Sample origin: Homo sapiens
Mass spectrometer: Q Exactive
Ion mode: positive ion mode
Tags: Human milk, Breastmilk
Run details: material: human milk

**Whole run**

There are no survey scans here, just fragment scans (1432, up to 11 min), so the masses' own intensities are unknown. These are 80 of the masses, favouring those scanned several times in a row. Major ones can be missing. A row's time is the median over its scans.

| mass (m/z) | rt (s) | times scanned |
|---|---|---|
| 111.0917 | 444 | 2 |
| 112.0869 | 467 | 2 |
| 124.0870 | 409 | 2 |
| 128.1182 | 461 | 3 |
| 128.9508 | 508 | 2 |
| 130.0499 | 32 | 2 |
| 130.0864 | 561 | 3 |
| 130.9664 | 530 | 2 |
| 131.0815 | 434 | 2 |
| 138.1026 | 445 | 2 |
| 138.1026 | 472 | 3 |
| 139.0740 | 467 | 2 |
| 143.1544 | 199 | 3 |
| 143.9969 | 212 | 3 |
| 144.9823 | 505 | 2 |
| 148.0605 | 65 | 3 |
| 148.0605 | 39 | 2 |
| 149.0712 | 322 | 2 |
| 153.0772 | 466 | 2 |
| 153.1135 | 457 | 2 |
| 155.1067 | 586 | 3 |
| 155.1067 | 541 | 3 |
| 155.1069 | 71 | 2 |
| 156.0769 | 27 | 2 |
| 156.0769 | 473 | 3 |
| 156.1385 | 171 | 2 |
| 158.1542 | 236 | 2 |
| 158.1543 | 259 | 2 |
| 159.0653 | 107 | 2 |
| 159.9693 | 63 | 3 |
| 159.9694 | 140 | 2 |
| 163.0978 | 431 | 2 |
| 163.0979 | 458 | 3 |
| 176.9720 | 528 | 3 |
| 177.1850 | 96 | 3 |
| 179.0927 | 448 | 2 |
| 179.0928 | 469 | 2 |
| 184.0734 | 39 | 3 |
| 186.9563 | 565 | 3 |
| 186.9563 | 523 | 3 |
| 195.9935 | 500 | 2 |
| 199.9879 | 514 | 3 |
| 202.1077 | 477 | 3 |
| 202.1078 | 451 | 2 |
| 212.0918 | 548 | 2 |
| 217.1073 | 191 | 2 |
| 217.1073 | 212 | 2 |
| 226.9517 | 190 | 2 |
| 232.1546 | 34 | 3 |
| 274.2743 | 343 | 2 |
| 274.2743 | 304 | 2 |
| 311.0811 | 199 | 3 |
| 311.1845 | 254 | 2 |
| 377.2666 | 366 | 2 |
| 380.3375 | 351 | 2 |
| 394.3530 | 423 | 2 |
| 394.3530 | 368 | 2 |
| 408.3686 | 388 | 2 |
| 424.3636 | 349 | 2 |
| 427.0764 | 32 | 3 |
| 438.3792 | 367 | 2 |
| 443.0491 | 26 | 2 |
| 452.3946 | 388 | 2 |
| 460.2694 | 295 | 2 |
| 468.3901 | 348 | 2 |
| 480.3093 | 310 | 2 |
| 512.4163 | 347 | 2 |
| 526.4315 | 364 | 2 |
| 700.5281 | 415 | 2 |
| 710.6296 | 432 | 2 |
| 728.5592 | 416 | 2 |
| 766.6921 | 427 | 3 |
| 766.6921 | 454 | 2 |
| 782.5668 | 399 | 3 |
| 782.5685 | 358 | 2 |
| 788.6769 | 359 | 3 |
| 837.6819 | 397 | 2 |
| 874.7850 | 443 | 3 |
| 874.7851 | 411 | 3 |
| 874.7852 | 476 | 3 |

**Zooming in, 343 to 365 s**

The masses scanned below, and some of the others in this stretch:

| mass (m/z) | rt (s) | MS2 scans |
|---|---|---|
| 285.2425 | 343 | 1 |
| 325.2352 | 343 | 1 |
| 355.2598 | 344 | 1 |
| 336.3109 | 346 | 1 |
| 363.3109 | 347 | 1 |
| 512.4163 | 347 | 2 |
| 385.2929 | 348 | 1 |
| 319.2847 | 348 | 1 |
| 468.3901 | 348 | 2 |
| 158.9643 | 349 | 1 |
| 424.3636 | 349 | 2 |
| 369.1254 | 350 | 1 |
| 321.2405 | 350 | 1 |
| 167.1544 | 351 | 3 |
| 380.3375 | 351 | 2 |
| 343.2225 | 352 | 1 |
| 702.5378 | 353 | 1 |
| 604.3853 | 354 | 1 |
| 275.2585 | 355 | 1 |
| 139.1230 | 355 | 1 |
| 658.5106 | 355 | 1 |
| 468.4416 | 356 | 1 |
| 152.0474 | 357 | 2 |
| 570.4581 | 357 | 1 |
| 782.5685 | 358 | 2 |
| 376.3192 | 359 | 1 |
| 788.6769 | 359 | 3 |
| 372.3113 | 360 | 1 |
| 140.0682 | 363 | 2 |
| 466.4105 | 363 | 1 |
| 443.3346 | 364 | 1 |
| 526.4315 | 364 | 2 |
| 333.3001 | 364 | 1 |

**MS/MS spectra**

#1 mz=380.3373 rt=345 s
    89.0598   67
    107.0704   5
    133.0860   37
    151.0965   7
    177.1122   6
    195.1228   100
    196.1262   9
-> Tentatively 3,6,9,12-Tetraoxatetracosan-1-ol, CCCCCCCCCCCCOCCOCCOCCOCCO or a related isomer (C20H42O5, [M+NH4]+). Likely class: Organooxygen compounds.
Peak assignments:
- 107.0704: C4H11O3+
- 151.0965: C6H15O4+
- 195.1228: C8H19O5+

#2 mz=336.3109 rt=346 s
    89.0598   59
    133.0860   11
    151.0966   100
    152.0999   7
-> [M+NH4]+ of C18H38O4; probably Triethylene Glycol Monododecyl Ether, CCCCCCCCCCCCOCCOCCOCCO or a near isomer. Likely class: Organooxygen compounds.
Peak assignments:
- 151.0966: C6H15O4+

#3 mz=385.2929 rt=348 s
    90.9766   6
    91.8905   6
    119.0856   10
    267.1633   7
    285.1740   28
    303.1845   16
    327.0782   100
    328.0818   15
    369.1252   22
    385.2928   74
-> Appears at about the same time as scan 1, and the two masses fit one molecule, C20H42O5, as [M+NH4]+ there and [M+Na]+ here. So this ion is probably C20H42NaO5+.

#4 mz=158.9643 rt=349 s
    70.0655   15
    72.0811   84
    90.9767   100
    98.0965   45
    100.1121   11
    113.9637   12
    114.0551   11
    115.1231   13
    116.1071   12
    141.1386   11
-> Likely salt cluster ion. This scan alone may not settle the call.

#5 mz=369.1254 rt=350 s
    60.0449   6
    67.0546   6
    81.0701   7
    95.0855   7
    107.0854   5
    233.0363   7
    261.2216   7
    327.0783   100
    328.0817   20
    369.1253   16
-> [M+H]+ of C21H21O4P; best candidate, uncertain: 2-Isopropylphenyl diphenyl phosphate, CC(C)c1ccccc1OP(=O)(Oc1ccccc1)Oc1ccccc1. Likely class: Organic phosphoric acids and derivatives.
Candidates for C21H21O4P [M+H]+, with the chance of each:
- 55% 2-Isopropylphenyl diphenyl phosphate, CC(C)c1ccccc1OP(=O)(Oc1ccccc1)Oc1ccccc1
- 6% diphenyl (4-propan-2-ylphenyl) phosphate, CC(C)c1ccc(OP(=O)(Oc2ccccc2)Oc2ccccc2)cc1
- 3% diphenyl (3-propan-2-ylphenyl) phosphate, CC(C)c1cccc(OP(=O)(Oc2ccccc2)Oc2ccccc2)c1
- 36% something else
Peak assignments:
- 67.0546: C5H7+
- 81.0701: C6H9+
- 95.0855: C7H11+
- 107.0854: C8H11+
- 233.0363: C12H10O3P+
- 327.0783: C18H16O4P+ loss of C3H6
- 369.1253: precursor

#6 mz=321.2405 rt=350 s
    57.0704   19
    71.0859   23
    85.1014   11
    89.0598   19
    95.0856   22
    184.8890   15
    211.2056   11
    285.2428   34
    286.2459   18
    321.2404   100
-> C18H34NaO3+; most likely C18H34O3 as [M+Na]+. No structure assigned. Likely class: Fatty Acyls. Another ion of the same compound would help confirm this.
Peak assignments:
- 57.0704: C4H9+
- 71.0859: C5H11+
- 85.1014: C6H13+
- 95.0856: C7H11+
- 211.2056: C14H27O+
- 285.2428: C17H33O3+ loss of CHNa
- 321.2404: precursor

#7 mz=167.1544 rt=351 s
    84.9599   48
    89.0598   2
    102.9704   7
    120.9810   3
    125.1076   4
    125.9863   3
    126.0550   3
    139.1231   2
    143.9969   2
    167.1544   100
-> Ion formula probably C10H19N2+. Possibly formed in the source.

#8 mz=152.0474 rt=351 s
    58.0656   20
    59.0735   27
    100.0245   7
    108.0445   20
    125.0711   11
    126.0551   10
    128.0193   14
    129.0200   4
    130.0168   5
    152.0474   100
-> The ion is C6H11KNO+. Another ion of the same compound would help confirm this.

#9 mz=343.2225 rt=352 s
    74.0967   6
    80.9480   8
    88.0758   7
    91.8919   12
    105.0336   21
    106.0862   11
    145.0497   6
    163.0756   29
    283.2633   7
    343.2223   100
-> Appears at about the same time as scan 6, and the two masses fit one molecule, C18H34O3, as [M+Na]+ there and [M+2Na-H]+ here. Without that clue: Low-mass fragments fit 145.0497 C6H9O4+, 106.0862 C4H12NO2+, 88.0758 C4H10NO+, 74.0967 C4H12N+.

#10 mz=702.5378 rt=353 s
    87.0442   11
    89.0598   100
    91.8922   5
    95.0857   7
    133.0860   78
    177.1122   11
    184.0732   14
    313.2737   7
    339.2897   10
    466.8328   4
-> Ion formula probably C35H76NO12+.
Candidates for C35H72O12 [M+NH4]+, with the chance of each:
- 52% CCCCCCCCCCCCCOCCOCCOCCOCCOCCOCCOCCOCCOCCOCCOCCO
- 48% something else
Peak assignments:
- 87.0442: C4H7O2+
- 89.0598: C4H9O2+
- 95.0857: C7H11+
- 133.0860: C6H13O3+
- 177.1122: C8H17O4+
- 313.2737: C19H37O3+
- 339.2897: C21H39O3+

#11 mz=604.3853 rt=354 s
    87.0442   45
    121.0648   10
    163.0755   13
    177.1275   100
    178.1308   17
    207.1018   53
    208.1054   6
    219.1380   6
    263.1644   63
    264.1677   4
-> Likely Cc1cc(CCC(=O)OCCOCCOCCOC(=O)CCc2cc(C)c(O)c(C(C)(C)C)c2)cc(C(C)(C)C)c1O (C34H50O8, [M+NH4]+). Likely class: Benzene and substituted derivatives.
Candidates for C34H50O8 [M+NH4]+, with the chance of each:
- 85% Cc1cc(CCC(=O)OCCOCCOCCOC(=O)CCc2cc(C)c(O)c(C(C)(C)C)c2)cc(C(C)(C)C)c1O
- 15% something else
Peak assignments:
- 87.0442: C4H7O2+
- 121.0648: C8H9O+
- 163.0755: C10H11O2+
- 177.1275: C12H17O+ from *Cc1cc(C)c(O)c(C(C)(C)C)c1
- 207.1018: C12H15O3+
- 219.1380: C14H19O2+ from *C(=O)CCc1cc(C)c(O)c(C(C)(C)C)c1
- 263.1644: C16H23O3+ from *CCOC(=O)CCc1cc(C)c(O)c(C(C)(C)C)c1

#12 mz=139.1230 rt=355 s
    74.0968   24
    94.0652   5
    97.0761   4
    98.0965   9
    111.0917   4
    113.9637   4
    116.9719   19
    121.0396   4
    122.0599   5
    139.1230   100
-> Ion formula probably C8H15N2+.

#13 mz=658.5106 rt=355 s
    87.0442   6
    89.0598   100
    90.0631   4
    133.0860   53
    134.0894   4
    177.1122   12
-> C33H72NO11+; most likely C33H68O11 as [M+NH4]+. No structure assigned. Likely class: Organooxygen compounds.
Candidates for C33H68O11 [M+NH4]+, with the chance of each:
- 23% C13-Alcohol-10-ethoxylate, CCCCCCCCCCCCCOCCOCCOCCOCCOCCOCCOCCOCCOCCOCCO
- 20% CCCCCCCCCCCC(C)OCCOCCOCCOCCOCCOCCOCCOCCOCCOCCO
- 5% CC(C)CCCCCCCCCCOCCOCCOCCOCCOCCOCCOCCOCCOCCOCCO
- 52% something else
Peak assignments:
- 87.0442: C4H7O2+
- 89.0598: C4H9O2+
- 133.0860: C6H13O3+
- 177.1122: C8H17O4+

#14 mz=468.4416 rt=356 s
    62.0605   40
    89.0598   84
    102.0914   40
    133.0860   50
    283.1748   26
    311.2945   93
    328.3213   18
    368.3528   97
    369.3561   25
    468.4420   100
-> Tentatively CCCCCCCCCCCCCCCCCC(=O)OCCN1C(C)(C)CC(O)CC1(C)C or a related isomer (C29H57NO3, [M+H]+). Likely class: Fatty Acyls.
Candidates for C29H57NO3 [M+H]+, with the chance of each:
- 39% CCCCCCCCCCCCCCCCCC(=O)OCCN1C(C)(C)CC(O)CC1(C)C
- 61% something else
Peak assignments:
- 62.0605: C2H8NO+
- 102.0914: C5H12NO+
- 311.2945: C20H39O2+
- 328.3213: C20H42NO2+
- 368.3528: C23H46NO2+
- 468.4420: precursor

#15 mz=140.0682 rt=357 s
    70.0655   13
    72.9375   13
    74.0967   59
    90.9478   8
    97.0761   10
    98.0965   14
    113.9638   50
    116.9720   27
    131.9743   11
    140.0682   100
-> Low-mass fragments fit 70.0655 C4H8N+. Possible markers: 70.0655 (proline immonium).

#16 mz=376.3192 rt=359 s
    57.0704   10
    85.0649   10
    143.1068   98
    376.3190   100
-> Low-mass fragments fit 143.1068 C8H15O2+, 85.0649 C5H9O+, 57.0704 C4H9+.

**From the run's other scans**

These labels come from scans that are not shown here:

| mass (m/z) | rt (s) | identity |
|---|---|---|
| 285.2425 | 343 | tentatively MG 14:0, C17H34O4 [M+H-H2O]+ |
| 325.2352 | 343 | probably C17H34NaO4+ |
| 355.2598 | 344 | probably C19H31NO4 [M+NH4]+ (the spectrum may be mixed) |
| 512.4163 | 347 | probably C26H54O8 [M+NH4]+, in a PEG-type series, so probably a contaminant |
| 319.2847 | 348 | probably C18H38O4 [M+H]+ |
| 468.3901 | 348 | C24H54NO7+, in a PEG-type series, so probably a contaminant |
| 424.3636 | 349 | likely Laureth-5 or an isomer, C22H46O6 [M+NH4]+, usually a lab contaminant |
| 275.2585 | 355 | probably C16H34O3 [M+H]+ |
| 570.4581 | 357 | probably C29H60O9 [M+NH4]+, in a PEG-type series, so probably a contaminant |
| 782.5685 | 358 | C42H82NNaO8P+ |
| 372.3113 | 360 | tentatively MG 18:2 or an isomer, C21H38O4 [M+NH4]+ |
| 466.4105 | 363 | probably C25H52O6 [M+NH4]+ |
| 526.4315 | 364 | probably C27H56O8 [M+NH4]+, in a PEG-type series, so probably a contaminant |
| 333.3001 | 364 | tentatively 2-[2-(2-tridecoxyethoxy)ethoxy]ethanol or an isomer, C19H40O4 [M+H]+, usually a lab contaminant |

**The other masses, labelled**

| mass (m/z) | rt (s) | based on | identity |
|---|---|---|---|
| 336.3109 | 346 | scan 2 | likely Triethylene Glycol Monododecyl Ether or an isomer, C18H38O4 [M+NH4]+, usually a lab contaminant |
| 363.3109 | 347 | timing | probably [M+H]+ of the molecule that gives 380.3375 (tentatively 3,6,9,12-Tetraoxatetracosan-1-ol or an isomer), usually a lab contaminant |
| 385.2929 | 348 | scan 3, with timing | probably [M+Na]+ of the molecule that gives 380.3375 (tentatively 3,6,9,12-Tetraoxatetracosan-1-ol or an isomer), usually a lab contaminant |
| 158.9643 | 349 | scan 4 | probably a salt cluster ion |
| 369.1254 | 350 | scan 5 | tentatively 2-Isopropylphenyl diphenyl phosphate, C21H21O4P [M+H]+, usually a lab contaminant |
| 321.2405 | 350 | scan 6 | probably C18H34O3 [M+Na]+ |
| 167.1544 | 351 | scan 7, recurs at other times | tentatively C10H19N2+ (perhaps background, or a peak's tail) |
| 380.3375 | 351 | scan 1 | tentatively 3,6,9,12-Tetraoxatetracosan-1-ol or an isomer, C20H42O5 [M+NH4]+, usually a lab contaminant |
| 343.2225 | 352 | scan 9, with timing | probably [M+2Na-H]+ of the molecule that gives 321.2405 (C18H34O3) |
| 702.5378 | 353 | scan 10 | tentatively C35H76NO12+ |
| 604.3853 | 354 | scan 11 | likely Cc1cc(CCC(=O)OCCOCCOCCOC(=O)CCc2cc(C)c(O)c(C(C)(C)C)c2)cc(C(C)(C)C)c1O, C34H50O8 [M+NH4]+, usually a lab contaminant |
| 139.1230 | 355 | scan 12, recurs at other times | tentatively C8H15N2+ (perhaps background, or a peak's tail) |
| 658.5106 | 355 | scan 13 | probably C33H68O11 [M+NH4]+ |
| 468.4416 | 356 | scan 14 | tentatively CCCCCCCCCCCCCCCCCC(=O)OCCN1C(C)(C)CC(O)CC1(C)C or an isomer, C29H57NO3 [M+H]+, usually a lab contaminant |
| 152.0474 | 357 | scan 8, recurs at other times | probably C6H11KNO+ (perhaps background, or a peak's tail) |
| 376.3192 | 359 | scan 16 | unknown |
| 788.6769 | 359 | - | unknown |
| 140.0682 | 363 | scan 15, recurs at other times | unknown (perhaps background, or a peak's tail) |
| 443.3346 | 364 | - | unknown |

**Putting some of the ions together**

- At 350 s, 2 masses probably come from one molecule, C18H34O3: 321.2405 [M+Na]+ and 343.2225 [M+2Na-H]+.
- At 351 s, 3 masses probably come from one molecule, tentatively 3,6,9,12-Tetraoxatetracosan-1-ol or an isomer (C20H42O5), usually a lab contaminant: 380.3375 [M+NH4]+, 363.3109 [M+H]+ and 385.2929 [M+Na]+.